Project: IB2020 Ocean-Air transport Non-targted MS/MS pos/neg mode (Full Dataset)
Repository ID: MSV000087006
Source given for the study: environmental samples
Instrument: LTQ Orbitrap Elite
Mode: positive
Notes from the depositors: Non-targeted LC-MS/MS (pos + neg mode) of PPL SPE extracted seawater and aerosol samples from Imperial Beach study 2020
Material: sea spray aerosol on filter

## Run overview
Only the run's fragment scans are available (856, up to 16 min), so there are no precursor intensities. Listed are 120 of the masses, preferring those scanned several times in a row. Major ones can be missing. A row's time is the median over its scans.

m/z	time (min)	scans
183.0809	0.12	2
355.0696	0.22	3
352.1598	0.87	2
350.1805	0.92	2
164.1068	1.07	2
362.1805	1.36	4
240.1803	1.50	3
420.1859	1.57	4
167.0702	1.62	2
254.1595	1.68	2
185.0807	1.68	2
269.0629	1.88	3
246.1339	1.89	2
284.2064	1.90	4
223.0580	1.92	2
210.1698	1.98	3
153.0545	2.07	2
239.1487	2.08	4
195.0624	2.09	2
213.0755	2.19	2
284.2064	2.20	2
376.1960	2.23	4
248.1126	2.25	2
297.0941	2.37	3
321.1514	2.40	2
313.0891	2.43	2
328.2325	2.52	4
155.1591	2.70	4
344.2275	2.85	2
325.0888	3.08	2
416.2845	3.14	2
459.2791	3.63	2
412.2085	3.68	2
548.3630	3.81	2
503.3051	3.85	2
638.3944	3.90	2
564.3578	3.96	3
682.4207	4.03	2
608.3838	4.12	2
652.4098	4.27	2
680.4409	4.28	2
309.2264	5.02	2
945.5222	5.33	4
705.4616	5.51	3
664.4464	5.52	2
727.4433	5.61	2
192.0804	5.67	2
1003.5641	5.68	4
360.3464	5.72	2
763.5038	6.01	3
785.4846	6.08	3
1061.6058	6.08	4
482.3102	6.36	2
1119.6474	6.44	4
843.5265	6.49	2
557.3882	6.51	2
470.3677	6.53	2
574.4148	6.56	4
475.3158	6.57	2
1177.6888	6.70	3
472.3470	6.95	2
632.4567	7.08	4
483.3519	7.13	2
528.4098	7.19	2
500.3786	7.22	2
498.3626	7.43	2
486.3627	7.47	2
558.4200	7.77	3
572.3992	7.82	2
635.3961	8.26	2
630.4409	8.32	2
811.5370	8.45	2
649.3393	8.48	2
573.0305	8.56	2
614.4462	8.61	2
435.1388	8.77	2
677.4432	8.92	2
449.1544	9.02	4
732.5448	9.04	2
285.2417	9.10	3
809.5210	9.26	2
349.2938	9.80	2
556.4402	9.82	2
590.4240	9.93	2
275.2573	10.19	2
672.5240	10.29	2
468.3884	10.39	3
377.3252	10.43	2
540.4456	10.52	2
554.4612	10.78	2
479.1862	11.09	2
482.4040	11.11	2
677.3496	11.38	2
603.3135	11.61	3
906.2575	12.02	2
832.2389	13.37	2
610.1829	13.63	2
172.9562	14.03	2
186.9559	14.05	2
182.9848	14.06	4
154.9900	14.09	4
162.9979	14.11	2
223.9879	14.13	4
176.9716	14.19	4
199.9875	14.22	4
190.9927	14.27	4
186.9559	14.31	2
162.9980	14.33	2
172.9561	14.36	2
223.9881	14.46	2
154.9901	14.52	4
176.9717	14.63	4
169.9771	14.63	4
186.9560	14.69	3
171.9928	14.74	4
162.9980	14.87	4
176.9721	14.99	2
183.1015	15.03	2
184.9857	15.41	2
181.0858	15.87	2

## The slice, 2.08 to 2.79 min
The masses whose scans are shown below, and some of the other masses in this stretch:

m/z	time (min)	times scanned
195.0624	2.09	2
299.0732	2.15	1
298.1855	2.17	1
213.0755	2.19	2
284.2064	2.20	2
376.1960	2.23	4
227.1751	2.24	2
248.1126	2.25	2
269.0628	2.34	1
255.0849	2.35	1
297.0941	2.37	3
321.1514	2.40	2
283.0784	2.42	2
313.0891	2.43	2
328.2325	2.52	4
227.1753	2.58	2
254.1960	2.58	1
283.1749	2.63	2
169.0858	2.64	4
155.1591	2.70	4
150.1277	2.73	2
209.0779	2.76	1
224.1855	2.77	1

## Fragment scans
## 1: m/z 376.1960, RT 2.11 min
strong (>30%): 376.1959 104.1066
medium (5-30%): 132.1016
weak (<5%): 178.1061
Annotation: By mass alone: 132.1016 C6H14NO2+, 104.1066 C5H14NO+. Commonly read as 104.1066 (choline), though other structures fit. Formula candidates: C17H30NO8+, score 0.69. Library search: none.

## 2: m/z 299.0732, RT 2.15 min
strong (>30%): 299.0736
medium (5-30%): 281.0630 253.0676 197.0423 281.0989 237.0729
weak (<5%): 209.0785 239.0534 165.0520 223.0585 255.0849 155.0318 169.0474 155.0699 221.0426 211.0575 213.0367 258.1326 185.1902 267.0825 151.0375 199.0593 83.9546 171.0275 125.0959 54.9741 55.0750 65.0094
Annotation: Ion C11H16NaO8+, likely [M+Na]+ of C11H16O8; structure open. Confidence 0.96.
Annotated peaks: 299.0736 C11H16NaO8+ (precursor); 281.0630 C11H14NaO7+ (H2O lost); 253.0676 C10H14NaO6+ (CH2O2 lost); 239.0534 C11H11O6+; 237.0729 C10H14NaO5+ (CH2O3 lost); 223.0585 C11H11O5+; 213.0367 C7H10NaO6+ (C4H6O2 lost); 211.0575 C8H12NaO5+ (C3H4O3 lost); 209.0785 C9H14NaO4+ (C2H2O4 lost); 199.0593 C9H11O5+; 197.0423 C7H10NaO5+; 171.0275 C7H7O5+; 169.0474 C6H10NaO4+; 165.0520 C7H10NaO3+; 155.0699 C8H11O3+; 155.0318 C5H8NaO4+; 125.0959 C8H13O+

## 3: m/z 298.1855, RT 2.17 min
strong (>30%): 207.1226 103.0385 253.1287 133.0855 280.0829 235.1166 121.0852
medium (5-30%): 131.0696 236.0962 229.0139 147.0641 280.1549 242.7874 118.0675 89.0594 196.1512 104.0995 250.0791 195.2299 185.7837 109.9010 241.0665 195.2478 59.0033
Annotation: Ion C12H28NO7+, likely [M+NH4]+ of C12H24O7; structure open. A better scan would help confirm this. Confidence 0.74.
Annotated peaks: 235.1166 C10H19O6+; 207.1226 C9H19O5+ (C3H9NO2 lost); 147.0641 C6H11O4+; 133.0855 C6H13O3+; 131.0696 C6H11O3+; 121.0852 C5H13O3+; 103.0385 C4H7O3+; 89.0594 C4H9O2+
Ranked candidates for C12H24O7 [M+NH4]+: 21% CCOC(=O)COCCOCCOCCOCCO; 79% none of these

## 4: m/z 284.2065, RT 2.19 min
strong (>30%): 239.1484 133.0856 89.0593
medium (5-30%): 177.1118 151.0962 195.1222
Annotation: Ion C12H30NO6+, likely [M+NH4]+ of C12H26O6; structure open. Confidence 0.92. Likely class: Organooxygen compounds.
Annotated peaks: 239.1484 C10H23O6+ (C2H7N lost); 195.1222 C8H19O5+ (C4H11NO lost); 151.0962 C6H15O4+; 133.0856 C6H13O3+; 89.0593 C4H9O2+
Ranked candidates for C12H26O6 [M+NH4]+: 52% 3,6,9,12,15-Pentaoxaheptadecan-1-ol, CCOCCOCCOCCOCCOCCO; 48% none of these

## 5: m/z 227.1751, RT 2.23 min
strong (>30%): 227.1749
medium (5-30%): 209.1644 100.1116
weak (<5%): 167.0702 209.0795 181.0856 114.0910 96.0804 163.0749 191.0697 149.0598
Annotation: Ion C12H23N2O2+, likely [M+H]+ of C12H22N2O2; structure open. Confidence 0.89.
Annotated peaks: 227.1749 C12H23N2O2+ (precursor); 209.1644 C12H21N2O+ (H2O lost); 114.0910 C6H12NO+; 100.1116 C6H14N+; 96.0804 C6H10N+
Ranked candidates for C12H22N2O2 [M+H]+: 24% 1,8-diazacyclotetradeca-7,14-diene-7,14-diol, OC1=NCCCCCC(O)=NCCCCC1; 11% 1,8-diazacyclotetradecane-2,7-dione, O=C1CCCCC(=O)NCCCCCCN1; 6% 6-(3,4,5,6-tetrahydro-2H-azepin-7-ylamino)hexanoic acid, O=C(O)CCCCCNC1=NCCCCC1; 59% none of these

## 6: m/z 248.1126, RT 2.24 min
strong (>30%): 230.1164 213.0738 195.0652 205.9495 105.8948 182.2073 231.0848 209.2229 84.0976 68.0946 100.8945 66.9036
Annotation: Tentative composition C10H18NO6+.

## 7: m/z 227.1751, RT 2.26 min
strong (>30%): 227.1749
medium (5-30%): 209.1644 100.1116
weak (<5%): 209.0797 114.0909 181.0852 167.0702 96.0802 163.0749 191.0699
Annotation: Ion C12H23N2O2+, likely [M+H]+ of C12H22N2O2; structure open. Confidence 0.89.
Annotated peaks: 227.1749 C12H23N2O2+ (precursor); 209.1644 C12H21N2O+ (H2O lost); 114.0909 C6H12NO+; 100.1116 C6H14N+; 96.0802 C6H10N+
Ranked candidates for C12H22N2O2 [M+H]+: 24% 1,8-diazacyclotetradeca-7,14-diene-7,14-diol, OC1=NCCCCCC(O)=NCCCCC1; 11% 1,8-diazacyclotetradecane-2,7-dione, O=C1CCCCC(=O)NCCCCCCN1; 6% 6-(3,4,5,6-tetrahydro-2H-azepin-7-ylamino)hexanoic acid, O=C(O)CCCCCNC1=NCCCCC1; 59% none of these

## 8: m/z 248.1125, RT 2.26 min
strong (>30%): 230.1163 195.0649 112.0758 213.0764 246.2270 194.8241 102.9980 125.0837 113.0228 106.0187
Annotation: Tentative composition C10H18NO6+.

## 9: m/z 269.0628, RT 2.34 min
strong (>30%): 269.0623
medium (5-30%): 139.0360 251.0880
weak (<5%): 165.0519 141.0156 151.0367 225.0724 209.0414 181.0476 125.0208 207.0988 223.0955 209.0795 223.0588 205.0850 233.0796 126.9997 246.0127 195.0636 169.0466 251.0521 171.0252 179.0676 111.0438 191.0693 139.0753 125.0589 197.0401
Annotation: Ion C10H14NaO7+, likely [M+Na]+ of C10H14O7; structure open. Confidence 0.81.
Annotated peaks: 269.0623 C10H14NaO7+ (precursor); 251.0521 C10H12NaO6+ (H2O lost); 225.0724 C9H14NaO5+ (CO2 lost); 209.0414 C8H10NaO5+ (C2H4O2 lost); 195.0636 C10H11O4+; 179.0676 C8H12NaO3+ (C2H2O4 lost); 171.0252 C5H8NaO5+ (C5H6O2 lost); 169.0466 C6H10NaO4+; 165.0519 C7H10NaO3+; 151.0367 C6H8NaO3+; 141.0156 C4H6NaO4+; 139.0753 C8H11O2+; 139.0360 C5H8NaO3+; 126.9997 C3H4NaO4+; 125.0589 C7H9O2+; 125.0208 C4H6NaO3+; 111.0438 C6H7O2+

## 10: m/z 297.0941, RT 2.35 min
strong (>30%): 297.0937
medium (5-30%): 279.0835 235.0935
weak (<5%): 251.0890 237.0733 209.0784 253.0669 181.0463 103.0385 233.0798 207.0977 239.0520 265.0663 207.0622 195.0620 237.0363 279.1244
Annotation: Ion C12H18NaO7+, likely [M+Na]+ of C12H18O7; structure open. Confidence 0.88.
Annotated peaks: 297.0937 C12H18NaO7+ (precursor); 279.0835 C12H16NaO6+ (H2O lost); 253.0669 C10H14NaO6+ (C2H4O lost); 251.0890 C11H16NaO5+ (CH2O2 lost); 239.0520 C9H12NaO6+ (C3H6O lost); 237.0733 C10H14NaO5+ (C2H4O2 lost); 237.0363 C9H10NaO6+ (C3H8O lost); 235.0935 C11H16NaO4+ (CH2O3 lost); 209.0784 C9H14NaO4+ (C3H4O3 lost); 207.0977 C10H16NaO3+ (C2H2O4 lost); 207.0622 C9H12NaO4+ (C3H6O3 lost); 195.0620 C8H12NaO4+; 181.0463 C7H10NaO4+; 103.0385 C4H7O3+

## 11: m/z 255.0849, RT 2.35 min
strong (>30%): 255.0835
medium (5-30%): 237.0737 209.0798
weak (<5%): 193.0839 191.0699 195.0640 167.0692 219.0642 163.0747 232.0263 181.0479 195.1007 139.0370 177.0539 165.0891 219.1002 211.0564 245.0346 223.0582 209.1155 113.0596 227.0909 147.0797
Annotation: Tentative composition C10H16NaO6+.

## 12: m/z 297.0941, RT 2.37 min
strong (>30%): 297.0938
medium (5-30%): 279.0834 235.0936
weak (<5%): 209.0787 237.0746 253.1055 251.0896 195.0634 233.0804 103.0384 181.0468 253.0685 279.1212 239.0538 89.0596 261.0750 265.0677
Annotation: Ion C12H18NaO7+, likely [M+Na]+ of C12H18O7; structure open. Confidence 0.89.
Annotated peaks: 297.0938 C12H18NaO7+ (precursor); 279.0834 C12H16NaO6+ (H2O lost); 265.0677 C11H14NaO6+ (CH4O lost); 237.0746 C12H13O5+; 235.0936 C11H16NaO4+ (CH2O3 lost); 209.0787 C9H14NaO4+ (C3H4O3 lost); 181.0468 C7H10NaO4+; 103.0384 C4H7O3+; 89.0596 C4H9O2+

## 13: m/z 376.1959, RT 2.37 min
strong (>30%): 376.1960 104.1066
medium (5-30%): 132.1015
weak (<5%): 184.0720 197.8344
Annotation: By mass alone: 132.1015 C6H14NO2+, 104.1066 C5H14NO+. Commonly read as 104.1066 (choline), though other structures fit. Formula candidates: C17H30NO8+, score 0.63. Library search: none.

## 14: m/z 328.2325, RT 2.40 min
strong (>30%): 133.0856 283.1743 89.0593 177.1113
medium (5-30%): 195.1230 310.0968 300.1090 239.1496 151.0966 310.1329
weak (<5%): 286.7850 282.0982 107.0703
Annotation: Tentatively CCOCCOCCOCCOCCOCCOCCO (C14H30O7, [M+NH4]+). Confidence 0.61. Likely class: Organooxygen compounds.
Annotated peaks: 283.1743 C12H27O7+ (C2H7N lost); 195.1230 C8H19O5+; 177.1113 C8H17O4+; 151.0966 C6H15O4+; 133.0856 C6H13O3+; 107.0703 C4H11O3+; 89.0593 C4H9O2+
Ranked candidates for C14H30O7 [M+NH4]+: 61% CCOCCOCCOCCOCCOCCOCCO; 39% none of these

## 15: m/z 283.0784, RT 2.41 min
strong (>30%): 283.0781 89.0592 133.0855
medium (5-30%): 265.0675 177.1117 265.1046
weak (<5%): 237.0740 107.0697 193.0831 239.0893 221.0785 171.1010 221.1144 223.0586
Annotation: Ion C11H16NaO7+, likely [M+Na]+ of C11H16O7; structure open. Confidence 0.81.
Annotated peaks: 283.0781 C11H16NaO7+ (precursor); 265.0675 C11H14NaO6+ (H2O lost); 223.0586 C11H11O5+; 221.0785 C10H14NaO4+ (CH2O3 lost); 193.0831 C9H14NaO3+ (C2H2O4 lost); 171.1010 C9H15O3+; 133.0855 C6H13O3+; 107.0697 C4H11O3+; 89.0592 C4H9O2+

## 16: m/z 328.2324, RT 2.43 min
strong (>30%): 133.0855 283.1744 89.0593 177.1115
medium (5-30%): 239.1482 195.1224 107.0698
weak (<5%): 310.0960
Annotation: Tentatively CCOCCOCCOCCOCCOCCOCCO (C14H30O7, [M+NH4]+). Confidence 0.63. Likely class: Organooxygen compounds.
Annotated peaks: 283.1744 C12H27O7+ (C2H7N lost); 239.1482 C10H23O6+ (C4H11NO lost); 195.1224 C8H19O5+; 177.1115 C8H17O4+; 133.0855 C6H13O3+; 107.0698 C4H11O3+; 89.0593 C4H9O2+
Ranked candidates for C14H30O7 [M+NH4]+: 63% CCOCCOCCOCCOCCOCCOCCO; 37% none of these

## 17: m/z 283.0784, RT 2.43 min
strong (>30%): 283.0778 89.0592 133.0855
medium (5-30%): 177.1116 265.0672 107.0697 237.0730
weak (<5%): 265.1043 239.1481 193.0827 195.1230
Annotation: Ion C11H16NaO7+, likely [M+Na]+ of C11H16O7; structure open. Confidence 0.81.
Annotated peaks: 283.0778 C11H16NaO7+ (precursor); 265.0672 C11H14NaO6+ (H2O lost); 237.0730 C10H14NaO5+ (CH2O2 lost); 193.0827 C9H14NaO3+ (C2H2O4 lost); 133.0855 C6H13O3+; 107.0697 C4H11O3+; 89.0592 C4H9O2+

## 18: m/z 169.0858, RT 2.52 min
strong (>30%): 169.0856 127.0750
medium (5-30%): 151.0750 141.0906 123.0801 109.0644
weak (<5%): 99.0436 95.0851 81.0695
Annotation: Ion C9H13O3+, likely [M+H]+ of C9H12O3; structure open. Confidence 0.92.
Annotated peaks: 169.0856 C9H13O3+ (precursor); 151.0750 C9H11O2+ (H2O lost); 141.0906 C8H13O2+ (CO lost); 127.0750 C7H11O2+ (C2H2O lost); 123.0801 C8H11O+ (CH2O2 lost); 109.0644 C7H9O+ (C2H4O2 lost); 99.0436 C5H7O2+ (C4H6O lost); 95.0851 C7H11+ (C2H2O3 lost); 81.0695 C6H9+ (C3H4O3 lost)
Ranked candidates for C9H12O3 [M+H]+: 6% 3-methyl-4,7-dioxooct-2-enal, CC(=O)CCC(=O)C(C)=CC=O; 5% 3-acetyl-4-methylhex-3-ene-2,5-dione, CC(=O)C(C)=C(C(C)=O)C(C)=O; 4% 4-acetylhept-3-ene-2,6-dione, CC(=O)C=C(CC(C)=O)C(C)=O; 4% CC(=O)C1=C(C)OC2OCCC12; 81% none of these

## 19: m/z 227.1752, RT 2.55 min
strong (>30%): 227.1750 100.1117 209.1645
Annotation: The ion is C12H23N2O2+. Confidence 1.00.
Annotated peaks: 227.1750 C12H23N2O2+ (precursor); 209.1645 C12H21N2O+ (H2O lost); 100.1117 C6H14N+

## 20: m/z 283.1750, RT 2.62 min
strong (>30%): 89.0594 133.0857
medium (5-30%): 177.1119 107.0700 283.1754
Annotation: Hexaethylene glycol, C12H26O7, [M+H]+, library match (level 2). SMILES OCCOCCOCCOCCOCCOCCO. Class: Organic oxygen compounds > Organooxygen compounds.
Annotated peaks: 283.1754 C12H27O7+ (precursor); 177.1119 C8H17O4+ (piece *CCOCCOCCOCCO); 133.0857 C6H13O3+ (piece *CCOCCOCCO); 89.0594 C4H9O2+ (piece *CCOCCO)

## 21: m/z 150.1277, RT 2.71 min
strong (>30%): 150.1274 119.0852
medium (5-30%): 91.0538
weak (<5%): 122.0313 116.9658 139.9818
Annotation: The ion is C10H16N+. Confidence 1.00. Likely class: Benzene and substituted derivatives.
Annotated peaks: 150.1274 C10H16N+ (precursor); 119.0852 C9H11+ (CH5N lost); 91.0538 C7H7+ (C3H9N lost)

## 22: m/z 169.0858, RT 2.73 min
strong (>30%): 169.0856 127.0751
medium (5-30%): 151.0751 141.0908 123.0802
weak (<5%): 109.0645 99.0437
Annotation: Ion C9H13O3+, likely [M+H]+ of C9H12O3; structure open. Confidence 0.92.
Annotated peaks: 169.0856 C9H13O3+ (precursor); 151.0751 C9H11O2+ (H2O lost); 141.0908 C8H13O2+ (CO lost); 127.0751 C7H11O2+ (C2H2O lost); 123.0802 C8H11O+ (CH2O2 lost); 109.0645 C7H9O+ (C2H4O2 lost); 99.0437 C5H7O2+ (C4H6O lost)
Ranked candidates for C9H12O3 [M+H]+: 6% 3-methyl-4,7-dioxooct-2-enal, CC(=O)CCC(=O)C(C)=CC=O; 5% 3-acetyl-4-methylhex-3-ene-2,5-dione, CC(=O)C(C)=C(C(C)=O)C(C)=O; 4% 4-acetylhept-3-ene-2,6-dione, CC(=O)C=C(CC(C)=O)C(C)=O; 4% CC(=O)C1=C(C)OC2OCCC12; 81% none of these

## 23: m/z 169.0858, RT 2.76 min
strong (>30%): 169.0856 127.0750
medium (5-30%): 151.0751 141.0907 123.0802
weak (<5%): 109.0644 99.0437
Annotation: Ion C9H13O3+, likely [M+H]+ of C9H12O3; structure open. Confidence 0.92.
Annotated peaks: 169.0856 C9H13O3+ (precursor); 151.0751 C9H11O2+ (H2O lost); 141.0907 C8H13O2+ (CO lost); 127.0750 C7H11O2+ (C2H2O lost); 123.0802 C8H11O+ (CH2O2 lost); 109.0644 C7H9O+ (C2H4O2 lost); 99.0437 C5H7O2+ (C4H6O lost)
Ranked candidates for C9H12O3 [M+H]+: 6% 3-methyl-4,7-dioxooct-2-enal, CC(=O)CCC(=O)C(C)=CC=O; 5% 3-acetyl-4-methylhex-3-ene-2,5-dione, CC(=O)C(C)=C(C(C)=O)C(C)=O; 4% 4-acetylhept-3-ene-2,6-dione, CC(=O)C=C(CC(C)=O)C(C)=O; 4% CC(=O)C1=C(C)OC2OCCC12; 81% none of these

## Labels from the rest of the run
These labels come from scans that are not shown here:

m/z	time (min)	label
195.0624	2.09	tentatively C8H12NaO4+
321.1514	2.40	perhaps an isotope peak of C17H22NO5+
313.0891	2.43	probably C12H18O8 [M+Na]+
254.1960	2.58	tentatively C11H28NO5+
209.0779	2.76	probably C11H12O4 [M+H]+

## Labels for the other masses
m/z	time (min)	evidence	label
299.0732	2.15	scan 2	probably C11H16O8 [M+Na]+
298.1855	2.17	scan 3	probably C12H24O7 [M+NH4]+
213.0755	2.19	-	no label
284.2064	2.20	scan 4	probably C12H26O6 [M+NH4]+, in a PEG-type series, so probably a contaminant
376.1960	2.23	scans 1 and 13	no label
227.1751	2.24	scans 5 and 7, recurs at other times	probably C12H22N2O2 [M+H]+ (perhaps background, or a peak's tail)
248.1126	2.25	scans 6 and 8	tentatively C10H18NO6+
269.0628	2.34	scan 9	probably C10H14O7 [M+Na]+
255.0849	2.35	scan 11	tentatively C10H16NaO6+
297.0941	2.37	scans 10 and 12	probably C12H18O7 [M+Na]+
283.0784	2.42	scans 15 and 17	probably C11H16O7 [M+Na]+
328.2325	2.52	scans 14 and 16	tentatively CCOCCOCCOCCOCCOCCOCCO, C14H30O7 [M+NH4]+, usually a lab contaminant
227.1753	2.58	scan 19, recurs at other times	C12H23N2O2+ (perhaps background, or a peak's tail)
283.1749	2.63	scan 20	putatively Hexaethylene glycol, C12H26O7 [M+H]+, usually a lab contaminant
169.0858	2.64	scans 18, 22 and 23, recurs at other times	probably C9H12O3 [M+H]+ (perhaps background, or a peak's tail)
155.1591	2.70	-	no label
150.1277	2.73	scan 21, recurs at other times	C10H16N+ (perhaps background, or a peak's tail)
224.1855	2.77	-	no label